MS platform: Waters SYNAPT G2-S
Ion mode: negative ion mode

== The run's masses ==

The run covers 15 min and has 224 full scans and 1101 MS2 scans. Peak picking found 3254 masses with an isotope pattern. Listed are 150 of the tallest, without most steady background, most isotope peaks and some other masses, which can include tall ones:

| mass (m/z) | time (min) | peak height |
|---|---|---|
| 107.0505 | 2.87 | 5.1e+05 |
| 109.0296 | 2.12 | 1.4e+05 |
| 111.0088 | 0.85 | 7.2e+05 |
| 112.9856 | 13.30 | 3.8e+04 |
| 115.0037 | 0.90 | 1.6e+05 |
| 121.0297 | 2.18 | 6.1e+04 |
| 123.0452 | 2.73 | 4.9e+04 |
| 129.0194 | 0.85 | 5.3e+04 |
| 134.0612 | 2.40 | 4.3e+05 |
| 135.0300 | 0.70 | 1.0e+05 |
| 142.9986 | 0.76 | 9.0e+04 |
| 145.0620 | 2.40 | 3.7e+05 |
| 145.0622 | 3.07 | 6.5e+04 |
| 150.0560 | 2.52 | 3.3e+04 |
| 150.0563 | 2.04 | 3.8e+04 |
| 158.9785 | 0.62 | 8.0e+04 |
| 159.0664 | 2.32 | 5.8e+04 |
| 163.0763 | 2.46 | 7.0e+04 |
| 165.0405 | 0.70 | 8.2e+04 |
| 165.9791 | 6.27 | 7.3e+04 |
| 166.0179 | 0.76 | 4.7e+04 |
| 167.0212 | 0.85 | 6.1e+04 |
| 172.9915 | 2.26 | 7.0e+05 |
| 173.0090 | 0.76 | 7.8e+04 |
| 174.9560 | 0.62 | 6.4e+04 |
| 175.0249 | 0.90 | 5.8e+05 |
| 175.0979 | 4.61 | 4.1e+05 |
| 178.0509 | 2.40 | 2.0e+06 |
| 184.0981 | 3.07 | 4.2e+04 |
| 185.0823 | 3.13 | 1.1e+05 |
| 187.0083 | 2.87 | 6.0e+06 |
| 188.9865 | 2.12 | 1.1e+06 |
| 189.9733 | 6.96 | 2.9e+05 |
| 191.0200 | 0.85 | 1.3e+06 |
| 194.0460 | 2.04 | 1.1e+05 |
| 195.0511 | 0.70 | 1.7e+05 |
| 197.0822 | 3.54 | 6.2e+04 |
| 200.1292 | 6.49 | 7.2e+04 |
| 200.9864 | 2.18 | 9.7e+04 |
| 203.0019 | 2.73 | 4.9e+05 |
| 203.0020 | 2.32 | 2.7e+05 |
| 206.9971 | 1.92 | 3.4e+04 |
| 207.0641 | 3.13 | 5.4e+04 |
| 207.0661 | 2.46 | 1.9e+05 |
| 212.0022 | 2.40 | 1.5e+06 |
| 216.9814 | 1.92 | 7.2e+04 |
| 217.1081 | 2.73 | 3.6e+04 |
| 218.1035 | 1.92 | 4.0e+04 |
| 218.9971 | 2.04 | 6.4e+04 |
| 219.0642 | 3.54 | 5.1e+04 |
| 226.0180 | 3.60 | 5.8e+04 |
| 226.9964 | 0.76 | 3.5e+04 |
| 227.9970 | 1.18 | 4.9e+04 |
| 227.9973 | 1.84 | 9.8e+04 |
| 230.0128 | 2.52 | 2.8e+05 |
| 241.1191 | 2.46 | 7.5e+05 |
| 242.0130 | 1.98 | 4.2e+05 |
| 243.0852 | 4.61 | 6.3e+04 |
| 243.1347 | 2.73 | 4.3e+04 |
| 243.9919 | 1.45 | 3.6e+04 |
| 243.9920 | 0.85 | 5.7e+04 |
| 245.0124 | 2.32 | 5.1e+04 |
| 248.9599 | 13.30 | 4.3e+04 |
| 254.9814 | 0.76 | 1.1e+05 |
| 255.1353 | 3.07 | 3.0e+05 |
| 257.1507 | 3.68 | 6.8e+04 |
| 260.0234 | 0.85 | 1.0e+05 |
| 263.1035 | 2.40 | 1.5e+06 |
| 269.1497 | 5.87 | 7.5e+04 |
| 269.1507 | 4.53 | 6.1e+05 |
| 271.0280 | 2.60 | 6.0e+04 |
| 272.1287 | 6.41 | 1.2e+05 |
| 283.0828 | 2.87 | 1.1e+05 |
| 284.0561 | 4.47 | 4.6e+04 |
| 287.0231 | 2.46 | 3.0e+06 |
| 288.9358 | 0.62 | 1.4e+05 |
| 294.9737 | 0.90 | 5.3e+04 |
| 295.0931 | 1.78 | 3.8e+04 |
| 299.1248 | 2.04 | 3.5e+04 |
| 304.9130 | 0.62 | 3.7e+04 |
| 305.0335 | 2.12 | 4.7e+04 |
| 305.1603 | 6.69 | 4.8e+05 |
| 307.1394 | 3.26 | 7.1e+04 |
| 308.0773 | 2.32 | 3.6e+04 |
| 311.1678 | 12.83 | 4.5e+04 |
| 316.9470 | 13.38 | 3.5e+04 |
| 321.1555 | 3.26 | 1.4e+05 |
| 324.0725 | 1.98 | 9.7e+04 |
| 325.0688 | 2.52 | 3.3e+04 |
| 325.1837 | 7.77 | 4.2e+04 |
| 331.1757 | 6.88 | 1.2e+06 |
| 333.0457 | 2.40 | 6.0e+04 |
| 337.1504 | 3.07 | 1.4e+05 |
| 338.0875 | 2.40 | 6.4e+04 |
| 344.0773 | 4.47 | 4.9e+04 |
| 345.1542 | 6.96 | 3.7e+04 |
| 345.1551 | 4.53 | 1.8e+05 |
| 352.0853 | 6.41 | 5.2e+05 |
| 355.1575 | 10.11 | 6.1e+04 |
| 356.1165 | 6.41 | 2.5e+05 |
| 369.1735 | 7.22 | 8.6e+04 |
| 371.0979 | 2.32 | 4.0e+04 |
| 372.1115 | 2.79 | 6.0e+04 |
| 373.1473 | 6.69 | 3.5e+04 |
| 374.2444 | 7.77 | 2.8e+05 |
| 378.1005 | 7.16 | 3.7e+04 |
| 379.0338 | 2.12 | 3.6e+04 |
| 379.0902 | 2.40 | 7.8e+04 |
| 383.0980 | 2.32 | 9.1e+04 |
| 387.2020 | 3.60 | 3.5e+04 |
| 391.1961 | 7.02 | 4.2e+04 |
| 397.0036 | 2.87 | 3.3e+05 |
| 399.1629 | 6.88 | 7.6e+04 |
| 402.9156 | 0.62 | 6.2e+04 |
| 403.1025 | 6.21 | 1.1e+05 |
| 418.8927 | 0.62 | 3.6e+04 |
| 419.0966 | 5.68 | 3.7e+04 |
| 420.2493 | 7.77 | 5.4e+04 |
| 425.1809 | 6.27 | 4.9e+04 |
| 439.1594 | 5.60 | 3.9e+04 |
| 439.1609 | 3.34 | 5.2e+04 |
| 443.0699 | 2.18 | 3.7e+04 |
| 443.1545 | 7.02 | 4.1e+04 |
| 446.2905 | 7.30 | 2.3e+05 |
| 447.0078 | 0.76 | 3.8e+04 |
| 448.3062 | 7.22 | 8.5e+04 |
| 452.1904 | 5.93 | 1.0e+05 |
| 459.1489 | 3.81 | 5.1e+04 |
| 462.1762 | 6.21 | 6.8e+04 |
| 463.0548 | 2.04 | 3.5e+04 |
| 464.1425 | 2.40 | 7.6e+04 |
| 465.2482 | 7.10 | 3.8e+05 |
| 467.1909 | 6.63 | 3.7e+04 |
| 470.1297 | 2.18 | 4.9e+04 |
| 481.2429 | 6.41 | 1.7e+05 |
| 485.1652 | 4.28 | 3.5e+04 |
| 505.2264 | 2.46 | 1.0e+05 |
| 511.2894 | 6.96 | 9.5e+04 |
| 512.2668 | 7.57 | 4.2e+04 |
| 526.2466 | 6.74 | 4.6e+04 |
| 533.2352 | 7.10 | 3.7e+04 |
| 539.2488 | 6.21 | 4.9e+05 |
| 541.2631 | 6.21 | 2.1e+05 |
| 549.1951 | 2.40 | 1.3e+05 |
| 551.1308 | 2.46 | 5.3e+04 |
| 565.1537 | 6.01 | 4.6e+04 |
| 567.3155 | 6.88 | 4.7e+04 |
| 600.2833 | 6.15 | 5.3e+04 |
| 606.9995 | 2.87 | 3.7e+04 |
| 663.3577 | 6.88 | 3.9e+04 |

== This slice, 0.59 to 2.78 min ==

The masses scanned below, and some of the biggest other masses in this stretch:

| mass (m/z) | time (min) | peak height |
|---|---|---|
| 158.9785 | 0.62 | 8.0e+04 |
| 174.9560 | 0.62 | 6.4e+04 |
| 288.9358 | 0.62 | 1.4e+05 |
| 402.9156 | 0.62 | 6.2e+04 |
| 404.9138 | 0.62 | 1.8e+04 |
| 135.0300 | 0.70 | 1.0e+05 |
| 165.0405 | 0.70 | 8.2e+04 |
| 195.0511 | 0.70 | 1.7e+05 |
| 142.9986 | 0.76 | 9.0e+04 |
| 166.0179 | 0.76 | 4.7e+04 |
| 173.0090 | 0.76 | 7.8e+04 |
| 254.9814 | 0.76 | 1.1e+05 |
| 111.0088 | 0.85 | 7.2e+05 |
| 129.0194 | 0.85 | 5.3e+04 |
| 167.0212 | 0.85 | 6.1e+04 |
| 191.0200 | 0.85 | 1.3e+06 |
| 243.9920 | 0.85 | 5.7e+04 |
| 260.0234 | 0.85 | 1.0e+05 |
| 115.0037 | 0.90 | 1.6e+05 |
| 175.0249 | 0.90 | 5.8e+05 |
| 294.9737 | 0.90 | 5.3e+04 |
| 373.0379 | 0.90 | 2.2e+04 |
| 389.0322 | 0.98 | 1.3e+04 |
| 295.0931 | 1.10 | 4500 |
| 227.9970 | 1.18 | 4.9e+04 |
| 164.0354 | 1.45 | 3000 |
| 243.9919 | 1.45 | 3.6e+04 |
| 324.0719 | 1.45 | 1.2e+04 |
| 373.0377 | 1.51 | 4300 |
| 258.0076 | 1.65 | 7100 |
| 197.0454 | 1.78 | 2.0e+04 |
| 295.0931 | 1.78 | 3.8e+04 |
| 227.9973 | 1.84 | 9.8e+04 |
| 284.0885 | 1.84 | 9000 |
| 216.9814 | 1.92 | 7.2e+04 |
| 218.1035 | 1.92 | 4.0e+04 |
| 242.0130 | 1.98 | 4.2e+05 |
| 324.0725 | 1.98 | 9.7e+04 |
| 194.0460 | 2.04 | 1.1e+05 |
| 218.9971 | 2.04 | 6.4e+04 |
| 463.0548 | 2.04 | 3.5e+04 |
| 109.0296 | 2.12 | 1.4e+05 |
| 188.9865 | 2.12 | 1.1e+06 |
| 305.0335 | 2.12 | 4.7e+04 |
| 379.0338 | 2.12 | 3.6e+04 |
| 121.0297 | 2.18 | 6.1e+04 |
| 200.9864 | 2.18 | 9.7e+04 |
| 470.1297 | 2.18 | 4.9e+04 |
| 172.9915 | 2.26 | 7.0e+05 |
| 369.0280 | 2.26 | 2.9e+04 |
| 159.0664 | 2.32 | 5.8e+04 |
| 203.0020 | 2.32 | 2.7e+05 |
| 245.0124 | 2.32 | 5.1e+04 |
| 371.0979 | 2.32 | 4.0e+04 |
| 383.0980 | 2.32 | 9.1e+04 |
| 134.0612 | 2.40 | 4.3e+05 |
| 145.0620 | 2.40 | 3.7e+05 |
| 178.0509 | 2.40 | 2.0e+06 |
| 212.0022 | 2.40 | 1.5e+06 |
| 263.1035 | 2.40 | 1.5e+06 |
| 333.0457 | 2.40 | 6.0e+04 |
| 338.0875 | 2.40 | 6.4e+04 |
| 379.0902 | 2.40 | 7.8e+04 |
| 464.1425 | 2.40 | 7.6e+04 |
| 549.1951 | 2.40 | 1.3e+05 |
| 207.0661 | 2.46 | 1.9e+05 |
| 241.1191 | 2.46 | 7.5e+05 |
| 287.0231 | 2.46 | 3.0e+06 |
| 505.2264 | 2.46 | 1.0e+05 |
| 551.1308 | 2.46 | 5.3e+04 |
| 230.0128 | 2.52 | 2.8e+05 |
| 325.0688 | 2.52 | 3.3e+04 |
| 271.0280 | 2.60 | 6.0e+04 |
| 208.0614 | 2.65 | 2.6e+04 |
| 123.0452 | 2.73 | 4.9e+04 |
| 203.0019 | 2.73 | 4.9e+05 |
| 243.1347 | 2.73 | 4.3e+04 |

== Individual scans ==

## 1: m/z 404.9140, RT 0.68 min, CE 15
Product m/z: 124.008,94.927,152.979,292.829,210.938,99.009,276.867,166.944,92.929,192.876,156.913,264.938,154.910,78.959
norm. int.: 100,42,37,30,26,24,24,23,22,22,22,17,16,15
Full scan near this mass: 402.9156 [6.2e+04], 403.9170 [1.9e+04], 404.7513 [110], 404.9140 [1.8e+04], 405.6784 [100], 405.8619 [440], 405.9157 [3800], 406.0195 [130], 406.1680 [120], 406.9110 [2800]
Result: Not annotated.

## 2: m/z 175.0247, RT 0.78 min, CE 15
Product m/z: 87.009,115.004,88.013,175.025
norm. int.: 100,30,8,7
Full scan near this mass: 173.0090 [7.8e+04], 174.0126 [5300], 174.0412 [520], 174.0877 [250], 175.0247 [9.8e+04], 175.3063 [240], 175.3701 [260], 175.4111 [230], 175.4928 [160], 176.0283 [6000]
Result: Composition C6H7O6-; not identified further.
Fragment ions:
- m/z 87.009 C3H3O3- (loss of C3H4O3)
- m/z 115.004 C4H3O4- (loss of C2H4O2)
- m/z 175.025 precursor

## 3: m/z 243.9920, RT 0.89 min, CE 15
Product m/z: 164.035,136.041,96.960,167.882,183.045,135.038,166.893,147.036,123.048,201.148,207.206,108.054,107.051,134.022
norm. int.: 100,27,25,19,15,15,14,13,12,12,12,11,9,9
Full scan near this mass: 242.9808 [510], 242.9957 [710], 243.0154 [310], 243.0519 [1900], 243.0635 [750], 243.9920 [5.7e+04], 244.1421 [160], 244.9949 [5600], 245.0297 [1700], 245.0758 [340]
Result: Composition C8H6NO6S-; not identified further.
Fragment ions:
- m/z 96.960 HO4S- (loss of C8H5NO2)
- m/z 136.041 C7H6NO2- (loss of CO4S)
- m/z 164.035 C8H6NO3- (loss of SO3)

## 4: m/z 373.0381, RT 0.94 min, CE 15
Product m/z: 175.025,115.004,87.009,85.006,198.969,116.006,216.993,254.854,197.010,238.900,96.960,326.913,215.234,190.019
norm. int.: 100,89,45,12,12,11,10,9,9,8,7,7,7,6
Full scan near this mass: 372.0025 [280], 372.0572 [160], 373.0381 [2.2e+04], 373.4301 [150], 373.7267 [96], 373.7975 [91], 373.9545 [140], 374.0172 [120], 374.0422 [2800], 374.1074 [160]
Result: Best ion formula, uncertain: C12H14NaO12-. Another ion of the same compound would help confirm this.
Fragment ions:
- m/z 87.009 C3H3O3-
- m/z 115.004 C4H3O4-
- m/z 175.025 C6H7O6- (loss of C6H7NaO6)
- m/z 197.010 C8H5O6- (loss of C4H9NaO6)

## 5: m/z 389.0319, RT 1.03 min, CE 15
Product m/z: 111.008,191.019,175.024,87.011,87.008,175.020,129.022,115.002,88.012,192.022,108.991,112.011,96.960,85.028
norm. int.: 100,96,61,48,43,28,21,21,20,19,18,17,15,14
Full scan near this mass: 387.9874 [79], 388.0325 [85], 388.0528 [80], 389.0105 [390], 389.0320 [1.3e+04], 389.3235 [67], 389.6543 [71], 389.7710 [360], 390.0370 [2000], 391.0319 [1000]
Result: Formula candidates: C10H17N2O10S2- 0.27.

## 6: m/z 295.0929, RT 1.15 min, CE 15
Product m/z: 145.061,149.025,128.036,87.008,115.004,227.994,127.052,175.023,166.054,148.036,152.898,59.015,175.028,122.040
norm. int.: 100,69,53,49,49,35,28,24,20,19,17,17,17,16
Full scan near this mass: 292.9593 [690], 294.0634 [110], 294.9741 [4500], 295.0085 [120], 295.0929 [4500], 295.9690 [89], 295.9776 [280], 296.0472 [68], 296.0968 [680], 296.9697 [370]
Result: Best ion formula, uncertain: C13H15N2O6-. The spectrum may be mixed.
Fragment ions:
- m/z 59.015 C2H3O2-
- m/z 87.008 C3H3O3-
- m/z 115.004 C4H3O4- (loss of C9H12N2O2)
- m/z 127.052 C5H7N2O2- (loss of C8H8O4)
- m/z 128.036 C5H6NO3- (loss of C8H9NO3)
- m/z 145.061 C5H9N2O3- (loss of C8H6O3)
- m/z 149.025 C8H5O3- (loss of C5H10N2O3)

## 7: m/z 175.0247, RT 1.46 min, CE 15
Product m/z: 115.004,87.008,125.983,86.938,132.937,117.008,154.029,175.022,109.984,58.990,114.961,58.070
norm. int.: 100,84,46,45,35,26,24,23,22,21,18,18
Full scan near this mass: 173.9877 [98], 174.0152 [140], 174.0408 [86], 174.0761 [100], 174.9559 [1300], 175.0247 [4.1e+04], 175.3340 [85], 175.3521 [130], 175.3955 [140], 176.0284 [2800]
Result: Composition C6H7O6-; not identified further.

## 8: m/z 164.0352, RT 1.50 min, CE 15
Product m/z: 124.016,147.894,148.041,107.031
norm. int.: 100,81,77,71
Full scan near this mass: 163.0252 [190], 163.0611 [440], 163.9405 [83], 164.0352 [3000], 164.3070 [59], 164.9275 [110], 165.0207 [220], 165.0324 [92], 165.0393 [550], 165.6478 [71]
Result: C8H6NO3-; most likely C8H7NO3 as [M-H]-. No structure assigned.

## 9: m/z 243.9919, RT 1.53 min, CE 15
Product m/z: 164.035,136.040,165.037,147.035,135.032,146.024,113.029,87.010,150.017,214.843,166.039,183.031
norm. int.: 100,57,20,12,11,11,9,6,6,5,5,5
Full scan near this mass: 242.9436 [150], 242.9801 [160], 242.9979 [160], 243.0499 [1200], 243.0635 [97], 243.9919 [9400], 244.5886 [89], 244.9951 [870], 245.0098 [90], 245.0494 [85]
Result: Best ion formula, uncertain: C8H6NO6S-.
Fragment ions:
- m/z 87.010 C3H3O3- (loss of C5H3NO3S)
- m/z 136.040 C7H6NO2- (loss of CO4S)
- m/z 164.035 C8H6NO3- (loss of SO3)

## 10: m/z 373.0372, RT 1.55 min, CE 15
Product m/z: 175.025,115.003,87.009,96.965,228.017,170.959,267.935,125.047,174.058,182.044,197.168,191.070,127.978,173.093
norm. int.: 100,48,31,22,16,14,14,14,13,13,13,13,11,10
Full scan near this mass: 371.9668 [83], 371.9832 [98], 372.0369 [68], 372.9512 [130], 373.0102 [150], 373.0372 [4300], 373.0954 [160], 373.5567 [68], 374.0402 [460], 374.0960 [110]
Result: Formula candidates: C10H17N2O9S2- 0.12.

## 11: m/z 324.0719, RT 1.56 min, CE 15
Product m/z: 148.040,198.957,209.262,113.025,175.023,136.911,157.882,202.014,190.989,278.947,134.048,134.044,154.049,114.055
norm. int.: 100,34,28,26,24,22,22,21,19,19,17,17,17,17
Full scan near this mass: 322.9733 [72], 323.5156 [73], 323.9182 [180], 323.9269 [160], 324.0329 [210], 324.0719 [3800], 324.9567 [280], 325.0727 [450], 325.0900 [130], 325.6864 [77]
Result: Best ion formula, uncertain: C14H14NO8-.

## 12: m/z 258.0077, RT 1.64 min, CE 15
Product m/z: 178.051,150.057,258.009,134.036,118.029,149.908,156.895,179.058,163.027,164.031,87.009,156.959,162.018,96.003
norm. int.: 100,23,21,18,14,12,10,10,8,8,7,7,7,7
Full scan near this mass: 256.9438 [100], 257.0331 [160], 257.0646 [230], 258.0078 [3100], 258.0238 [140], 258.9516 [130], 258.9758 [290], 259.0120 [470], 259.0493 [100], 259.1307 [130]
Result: Best ion formula, uncertain: C9H8NO6S-.
Fragment ions:
- m/z 87.009 C3H3O3- (loss of C6H5NO3S)
- m/z 118.029 C7H4NO- (loss of C2H4O5S)
- m/z 150.057 C8H8NO2- (loss of CO4S)
- m/z 178.051 C9H8NO3- (loss of SO3)
- m/z 258.009 precursor

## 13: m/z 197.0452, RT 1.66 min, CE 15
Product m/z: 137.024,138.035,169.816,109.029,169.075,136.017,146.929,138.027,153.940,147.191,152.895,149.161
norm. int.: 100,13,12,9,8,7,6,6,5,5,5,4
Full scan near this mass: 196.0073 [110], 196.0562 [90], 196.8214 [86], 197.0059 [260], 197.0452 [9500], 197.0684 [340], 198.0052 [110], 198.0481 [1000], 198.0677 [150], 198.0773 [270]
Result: Composition C9H9O5-; not identified further. Likely class: Phenols.
Fragment ions:
- m/z 109.029 C6H5O2- (loss of C3H4O3)
- m/z 137.024 C7H5O3- (loss of C2H4O2)

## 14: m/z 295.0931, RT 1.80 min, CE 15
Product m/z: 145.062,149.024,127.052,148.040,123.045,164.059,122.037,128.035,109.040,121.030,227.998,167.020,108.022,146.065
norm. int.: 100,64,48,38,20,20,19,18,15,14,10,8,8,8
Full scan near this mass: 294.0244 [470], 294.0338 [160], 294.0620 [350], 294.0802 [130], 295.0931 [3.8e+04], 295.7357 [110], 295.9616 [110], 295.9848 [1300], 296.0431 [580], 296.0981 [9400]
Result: Best ion formula, uncertain: C13H15N2O6-.
Fragment ions:
- m/z 109.040 C5H5N2O- (loss of C8H10O5)
- m/z 121.030 C7H5O2- (loss of C6H10N2O4)
- m/z 123.045 C7H7O2- (loss of C6H8N2O4)
- m/z 127.052 C5H7N2O2- (loss of C8H8O4)
- m/z 128.035 C5H6NO3- (loss of C8H9NO3)
- m/z 145.062 C5H9N2O3- (loss of C8H6O3)
- m/z 148.040 C8H6NO2- (loss of C5H9NO4)
- m/z 149.024 C8H5O3- (loss of C5H10N2O3)

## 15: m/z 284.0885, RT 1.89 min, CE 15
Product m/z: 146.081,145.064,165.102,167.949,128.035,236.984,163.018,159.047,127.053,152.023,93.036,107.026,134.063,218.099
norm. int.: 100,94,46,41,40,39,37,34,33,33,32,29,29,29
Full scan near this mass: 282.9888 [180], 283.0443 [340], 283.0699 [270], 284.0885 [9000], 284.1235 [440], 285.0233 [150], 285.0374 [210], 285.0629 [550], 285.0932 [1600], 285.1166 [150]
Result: No annotation.

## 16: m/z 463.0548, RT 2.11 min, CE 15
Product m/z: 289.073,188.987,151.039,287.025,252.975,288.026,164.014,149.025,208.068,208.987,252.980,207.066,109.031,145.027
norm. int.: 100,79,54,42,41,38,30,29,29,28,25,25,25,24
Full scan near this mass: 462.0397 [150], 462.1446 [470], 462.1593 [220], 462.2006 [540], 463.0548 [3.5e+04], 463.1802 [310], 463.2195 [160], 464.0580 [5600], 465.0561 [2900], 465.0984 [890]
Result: Precursor loses C6H8O6 to 287.025.

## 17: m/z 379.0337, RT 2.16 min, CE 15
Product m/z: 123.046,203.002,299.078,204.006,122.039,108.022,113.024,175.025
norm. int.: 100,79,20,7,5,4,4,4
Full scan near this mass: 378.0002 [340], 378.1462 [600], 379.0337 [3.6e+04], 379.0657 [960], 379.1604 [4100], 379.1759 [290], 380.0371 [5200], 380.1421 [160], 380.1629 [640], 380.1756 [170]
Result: C13H15O11S-; most likely C13H16O11S as [M-H]-. No structure assigned.
Fragment ions:
- m/z 113.024 C5H5O3-
- m/z 123.046 C7H7O2-
- m/z 175.025 C6H7O6-
- m/z 203.002 C7H7O5S- (loss of C6H8O6)
- m/z 299.078 C13H15O8- (loss of SO3)

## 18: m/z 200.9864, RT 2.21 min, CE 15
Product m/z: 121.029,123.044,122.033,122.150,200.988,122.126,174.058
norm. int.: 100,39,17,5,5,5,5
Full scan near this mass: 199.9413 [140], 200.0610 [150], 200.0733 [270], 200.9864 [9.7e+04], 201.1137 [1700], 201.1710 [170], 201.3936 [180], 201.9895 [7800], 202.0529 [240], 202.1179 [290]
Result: Best ion formula, uncertain: C7H5O5S-.
Fragment ions:
- m/z 121.029 C7H5O2- (loss of SO3)
- m/z 200.988 precursor

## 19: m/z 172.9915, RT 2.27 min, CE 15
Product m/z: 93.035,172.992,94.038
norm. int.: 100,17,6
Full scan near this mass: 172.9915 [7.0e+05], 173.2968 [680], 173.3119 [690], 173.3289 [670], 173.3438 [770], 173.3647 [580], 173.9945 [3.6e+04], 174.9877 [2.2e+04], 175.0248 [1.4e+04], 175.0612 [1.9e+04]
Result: Composition C6H5O4S-; not identified further. Likely class: Organic sulfuric acids and derivatives.
Fragment ions:
- m/z 93.035 C6H5O- (loss of SO3)
- m/z 172.992 precursor

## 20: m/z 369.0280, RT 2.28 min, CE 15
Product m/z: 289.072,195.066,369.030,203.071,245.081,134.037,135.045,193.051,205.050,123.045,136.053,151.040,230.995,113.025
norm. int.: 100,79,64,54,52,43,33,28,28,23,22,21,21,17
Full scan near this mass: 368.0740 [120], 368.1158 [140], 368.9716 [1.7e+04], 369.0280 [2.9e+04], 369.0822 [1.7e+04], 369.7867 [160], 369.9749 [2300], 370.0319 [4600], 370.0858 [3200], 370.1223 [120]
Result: Precursor loses SO3 to 289.072. Formula candidates: C15H13O9S- 0.60. If right, neutral C15H14O9S, [M-H]-. Assuming C15H13O9S-: assigned product ions: 289.072 C15H13O6-, 245.081 C14H13O4-, 205.050 C11H9O4-, 203.071 C12H11O3-, 193.051 C10H9O4-, 151.040 C8H7O3-, 135.045 C8H7O2-, 123.045 C7H7O2-, 113.025 C5H5O3-. The spectrum may be mixed.

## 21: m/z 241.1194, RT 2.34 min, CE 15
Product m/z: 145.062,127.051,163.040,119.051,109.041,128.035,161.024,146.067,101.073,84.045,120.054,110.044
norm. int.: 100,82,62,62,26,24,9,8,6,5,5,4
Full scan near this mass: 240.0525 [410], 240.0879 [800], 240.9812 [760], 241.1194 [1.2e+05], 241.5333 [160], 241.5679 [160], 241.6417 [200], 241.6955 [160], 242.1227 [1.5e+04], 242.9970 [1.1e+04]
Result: C11H17N2O4-; most likely C11H18N2O4 as [M-H]-. No structure assigned.
Chance of each structure for C11H18N2O4 [M-H]-:
- CCC=CCC(=O)NC(CCC(N)=O)C(=O)O (in silico): 0.12
- other: 0.88
Fragment ions:
- m/z 84.045 C4H6NO- (loss of C7H11NO3)
- m/z 101.073 C4H9N2O- (loss of C7H8O3)
- m/z 109.041 C5H5N2O- (loss of C6H12O3)
- m/z 119.051 C8H7O- (loss of C3H10N2O3)
- m/z 127.051 C5H7N2O2- (loss of C6H10O2)
- m/z 128.035 C5H6NO3- (loss of C6H11NO)
- m/z 145.062 C5H9N2O3- (loss of C6H8O)
- m/z 163.040 C9H7O3-

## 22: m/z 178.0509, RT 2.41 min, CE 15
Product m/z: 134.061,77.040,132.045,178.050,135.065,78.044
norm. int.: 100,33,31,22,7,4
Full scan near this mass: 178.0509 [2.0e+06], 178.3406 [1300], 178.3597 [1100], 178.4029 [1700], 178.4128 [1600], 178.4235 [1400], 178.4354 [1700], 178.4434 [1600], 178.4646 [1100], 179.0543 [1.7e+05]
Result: Composition C9H8NO3-; not identified further.
Fragment ions:
- m/z 77.040 C6H5- (loss of C3H3NO3)
- m/z 132.045 C8H6NO- (loss of CH2O2)
- m/z 134.061 C8H8NO- (loss of CO2)
- m/z 178.050 precursor

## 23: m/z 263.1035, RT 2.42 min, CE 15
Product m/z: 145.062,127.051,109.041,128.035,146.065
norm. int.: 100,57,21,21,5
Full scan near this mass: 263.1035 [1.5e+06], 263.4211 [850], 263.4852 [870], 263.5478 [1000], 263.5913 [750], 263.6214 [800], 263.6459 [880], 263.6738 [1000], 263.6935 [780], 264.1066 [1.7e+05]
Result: Neutral formula C13H16N2O4 ([M-H]-); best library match Phenylacetylglutamine, SMILES OC(=O)C(CCC(=N)O)N=C(O)Cc1ccccc1.
Fragment ions:
- m/z 109.041 C5H5N2O- (loss of C8H10O3)
- m/z 127.051 C5H7N2O2- (loss of C8H8O2)
- m/z 128.035 C5H6NO3- from *C(CCC(=N)O)C(=O)O
- m/z 145.062 C5H9N2O3- (loss of C8H6O)

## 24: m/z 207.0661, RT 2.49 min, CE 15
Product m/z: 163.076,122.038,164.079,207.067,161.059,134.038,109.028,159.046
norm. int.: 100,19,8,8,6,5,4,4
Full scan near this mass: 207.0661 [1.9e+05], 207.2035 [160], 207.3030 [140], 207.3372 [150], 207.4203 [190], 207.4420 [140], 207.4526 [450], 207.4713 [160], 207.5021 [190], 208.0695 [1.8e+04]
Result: Composition C11H11O4-; not identified further. May be an in-source fragment.
Fragment ions:
- m/z 109.028 C6H5O2- (loss of C5H6O2)
- m/z 159.046 C10H7O2- (loss of CH4O2)
- m/z 163.076 C10H11O2- (loss of CO2)
- m/z 207.067 precursor

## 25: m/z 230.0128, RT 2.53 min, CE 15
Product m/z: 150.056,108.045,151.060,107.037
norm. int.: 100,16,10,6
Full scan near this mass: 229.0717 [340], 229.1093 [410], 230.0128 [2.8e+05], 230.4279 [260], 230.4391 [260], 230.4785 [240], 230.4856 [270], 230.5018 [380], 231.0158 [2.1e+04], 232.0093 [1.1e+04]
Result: Composition C8H8NO5S-; not identified further.
Fragment ions:
- m/z 108.045 C6H6NO- (loss of C2H2O4S)
- m/z 150.056 C8H8NO2- (loss of SO3)

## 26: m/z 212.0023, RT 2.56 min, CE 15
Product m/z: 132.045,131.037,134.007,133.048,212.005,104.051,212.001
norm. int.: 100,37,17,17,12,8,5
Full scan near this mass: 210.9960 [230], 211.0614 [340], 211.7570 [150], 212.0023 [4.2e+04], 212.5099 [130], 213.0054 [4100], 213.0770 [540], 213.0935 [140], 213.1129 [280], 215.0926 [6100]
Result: Composition C8H6NO4S-; not identified further.
Fragment ions:
- m/z 104.051 C7H6N- (loss of CO4S)
- m/z 132.045 C8H6NO- (loss of SO3)
- m/z 134.007 C7H4NS- (loss of CH2O4)
- m/z 212.001 precursor
- m/z 212.005 precursor

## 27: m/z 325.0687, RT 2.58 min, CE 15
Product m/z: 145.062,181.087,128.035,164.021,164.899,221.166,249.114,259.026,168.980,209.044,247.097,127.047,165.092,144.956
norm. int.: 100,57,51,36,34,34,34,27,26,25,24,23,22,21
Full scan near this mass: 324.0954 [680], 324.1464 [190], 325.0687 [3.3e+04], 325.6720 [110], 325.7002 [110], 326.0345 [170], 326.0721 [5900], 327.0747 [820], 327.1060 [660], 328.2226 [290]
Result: Formula candidates: C14H17N2O3S2- 0.21.

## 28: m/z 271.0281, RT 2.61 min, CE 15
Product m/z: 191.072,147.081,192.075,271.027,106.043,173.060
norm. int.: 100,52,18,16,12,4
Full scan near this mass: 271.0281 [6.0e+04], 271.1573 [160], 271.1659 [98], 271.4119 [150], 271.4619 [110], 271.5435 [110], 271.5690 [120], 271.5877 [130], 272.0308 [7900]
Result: C11H11O6S-; most likely C11H12O6S as [M-H]-. No structure assigned.
Chance of each structure for C11H12O6S [M-H]-:
- 5-(4'-Hydroxyphenyl)-gamma-valerolactone 4'-sulfate, O=C1CCC(Cc2ccc(OS(=O)(=O)O)cc2)O1: 0.14
- 5-(Hydroxyphenyl)-gamma-valerolactone-O-sulphate, O=C1CCC(Cc2cccc(OS(=O)(=O)O)c2)O1: 0.03
- other: 0.83
Fragment ions:
- m/z 147.081 C10H11O- (loss of CO5S)
- m/z 173.060 C11H9O2- (loss of H2O4S)
- m/z 191.072 C11H11O3- (loss of SO3)
- m/z 271.027 precursor

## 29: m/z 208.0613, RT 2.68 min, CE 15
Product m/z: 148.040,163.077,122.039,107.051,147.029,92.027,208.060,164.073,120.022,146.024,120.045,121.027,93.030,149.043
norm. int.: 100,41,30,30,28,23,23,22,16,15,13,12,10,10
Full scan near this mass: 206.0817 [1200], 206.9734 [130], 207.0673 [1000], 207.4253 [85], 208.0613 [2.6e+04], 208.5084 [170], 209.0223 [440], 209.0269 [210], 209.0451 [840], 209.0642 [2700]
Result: Composition C10H10NO4-; not identified further.
Fragment ions:
- m/z 107.051 C7H7O- (loss of C3H3NO3)
- m/z 120.045 C7H6NO- (loss of C3H4O3)
- m/z 148.040 C8H6NO2- (loss of C2H4O2)
- m/z 164.073 C9H10NO2- (loss of CO2)
- m/z 208.060 precursor

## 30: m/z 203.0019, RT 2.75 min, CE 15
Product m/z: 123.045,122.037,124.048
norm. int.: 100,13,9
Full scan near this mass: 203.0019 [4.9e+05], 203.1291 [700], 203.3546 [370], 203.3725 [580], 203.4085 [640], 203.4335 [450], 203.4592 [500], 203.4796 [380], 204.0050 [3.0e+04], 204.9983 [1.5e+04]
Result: C7H7O5S-; most likely C7H8O5S as [M-H]-. No structure assigned. Likely class: Organic sulfuric acids and derivatives.
Chance of each structure for C7H8O5S [M-H]-:
- 2-Methoxyphenol sulfate, COc1ccccc1OS(=O)(=O)O: 0.26
- 3-Methoxyphenol sulfate, COc1cccc(OS(=O)(=O)O)c1: 0.07
- other: 0.67
Fragment ions:
- m/z 123.045 C7H7O2- (loss of SO3)

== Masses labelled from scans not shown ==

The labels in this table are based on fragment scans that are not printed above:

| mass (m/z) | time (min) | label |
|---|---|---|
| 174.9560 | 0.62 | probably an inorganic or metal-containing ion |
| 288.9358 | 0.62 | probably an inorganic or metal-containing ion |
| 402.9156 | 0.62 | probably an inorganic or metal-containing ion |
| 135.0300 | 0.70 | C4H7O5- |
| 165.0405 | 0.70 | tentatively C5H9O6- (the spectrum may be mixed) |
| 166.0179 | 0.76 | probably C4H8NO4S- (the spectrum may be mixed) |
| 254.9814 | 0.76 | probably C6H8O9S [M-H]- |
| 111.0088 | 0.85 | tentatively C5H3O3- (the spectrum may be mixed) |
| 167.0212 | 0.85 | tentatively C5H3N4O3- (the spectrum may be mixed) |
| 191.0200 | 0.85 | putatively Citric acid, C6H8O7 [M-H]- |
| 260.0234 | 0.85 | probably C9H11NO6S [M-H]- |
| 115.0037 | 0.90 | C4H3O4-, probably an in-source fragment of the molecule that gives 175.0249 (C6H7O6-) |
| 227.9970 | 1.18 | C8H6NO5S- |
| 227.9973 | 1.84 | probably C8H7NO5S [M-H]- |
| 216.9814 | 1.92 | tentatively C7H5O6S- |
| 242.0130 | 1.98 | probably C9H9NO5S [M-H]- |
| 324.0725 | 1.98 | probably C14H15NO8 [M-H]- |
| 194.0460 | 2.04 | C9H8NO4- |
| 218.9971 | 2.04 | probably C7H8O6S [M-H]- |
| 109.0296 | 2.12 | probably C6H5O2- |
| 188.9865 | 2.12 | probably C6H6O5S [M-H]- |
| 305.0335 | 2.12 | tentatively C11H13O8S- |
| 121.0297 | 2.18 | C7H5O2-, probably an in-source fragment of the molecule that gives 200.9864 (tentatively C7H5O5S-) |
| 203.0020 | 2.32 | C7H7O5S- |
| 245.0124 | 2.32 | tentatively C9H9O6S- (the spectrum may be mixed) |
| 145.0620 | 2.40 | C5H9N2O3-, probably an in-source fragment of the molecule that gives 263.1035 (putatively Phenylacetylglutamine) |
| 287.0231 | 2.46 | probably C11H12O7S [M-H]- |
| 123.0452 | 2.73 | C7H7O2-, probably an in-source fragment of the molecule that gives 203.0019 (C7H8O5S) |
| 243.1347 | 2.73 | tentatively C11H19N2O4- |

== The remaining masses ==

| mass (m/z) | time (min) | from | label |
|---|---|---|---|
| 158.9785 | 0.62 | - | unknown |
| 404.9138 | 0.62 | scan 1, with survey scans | probably an isotope peak of 402.9156 |
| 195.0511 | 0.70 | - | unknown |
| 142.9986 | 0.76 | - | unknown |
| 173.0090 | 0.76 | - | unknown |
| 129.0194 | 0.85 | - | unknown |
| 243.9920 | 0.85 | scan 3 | C8H6NO6S- |
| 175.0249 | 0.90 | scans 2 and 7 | C6H7O6- |
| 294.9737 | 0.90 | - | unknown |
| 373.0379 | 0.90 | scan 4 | tentatively C12H14NaO12- |
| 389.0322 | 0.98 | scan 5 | unknown |
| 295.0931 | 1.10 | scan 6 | tentatively C13H15N2O6- (the spectrum may be mixed) |
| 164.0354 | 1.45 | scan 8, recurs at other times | probably C8H7NO3 [M-H]- (perhaps background, or a peak's tail) |
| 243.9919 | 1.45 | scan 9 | tentatively C8H6NO6S- |
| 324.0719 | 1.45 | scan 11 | tentatively C14H14NO8- |
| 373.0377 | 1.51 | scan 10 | unknown |
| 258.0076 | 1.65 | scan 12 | tentatively C9H8NO6S- |
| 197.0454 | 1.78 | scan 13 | C9H9O5- |
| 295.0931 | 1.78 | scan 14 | tentatively C13H15N2O6- |
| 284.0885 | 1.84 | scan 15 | unknown |
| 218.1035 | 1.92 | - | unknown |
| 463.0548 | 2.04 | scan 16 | unknown |
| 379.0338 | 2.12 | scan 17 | probably C13H16O11S [M-H]- |
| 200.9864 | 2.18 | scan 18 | tentatively C7H5O5S- |
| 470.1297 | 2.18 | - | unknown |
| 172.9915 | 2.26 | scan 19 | C6H5O4S- |
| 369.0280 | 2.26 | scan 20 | unknown |
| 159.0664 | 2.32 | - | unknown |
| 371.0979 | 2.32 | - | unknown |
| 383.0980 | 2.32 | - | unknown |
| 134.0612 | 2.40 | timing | probably an in-source fragment of the molecule that gives 178.0509 (C9H8NO3-) |
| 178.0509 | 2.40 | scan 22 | C9H8NO3- |
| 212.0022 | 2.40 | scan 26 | C8H6NO4S- |
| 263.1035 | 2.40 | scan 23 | putatively Phenylacetylglutamine, C13H16N2O4 [M-H]- |
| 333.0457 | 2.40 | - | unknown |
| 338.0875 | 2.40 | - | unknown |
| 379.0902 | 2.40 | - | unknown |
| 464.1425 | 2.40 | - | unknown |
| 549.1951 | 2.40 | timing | probably [2M+Na-2H]- of the molecule that gives 263.1035 (putatively Phenylacetylglutamine) |
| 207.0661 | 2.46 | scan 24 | C11H11O4- |
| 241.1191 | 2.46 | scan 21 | probably C11H18N2O4 [M-H]- |
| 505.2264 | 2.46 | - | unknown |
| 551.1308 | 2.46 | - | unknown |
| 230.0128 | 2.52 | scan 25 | C8H8NO5S- |
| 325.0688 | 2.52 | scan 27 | unknown |
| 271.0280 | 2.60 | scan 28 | probably C11H12O6S [M-H]- |
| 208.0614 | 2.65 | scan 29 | C10H10NO4- |
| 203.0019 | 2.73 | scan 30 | probably C7H8O5S [M-H]- |

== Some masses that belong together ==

- At 2.40 min, 3 masses probably come from one molecule, putatively Phenylacetylglutamine (C13H16N2O4): 263.1035 [M-H]-, 549.1951 [2M+Na-2H]- and 145.0620 fragment.
- At 2.73 min, 2 masses probably come from one molecule, C7H8O5S: 203.0019 [M-H]- and 123.0452 fragment.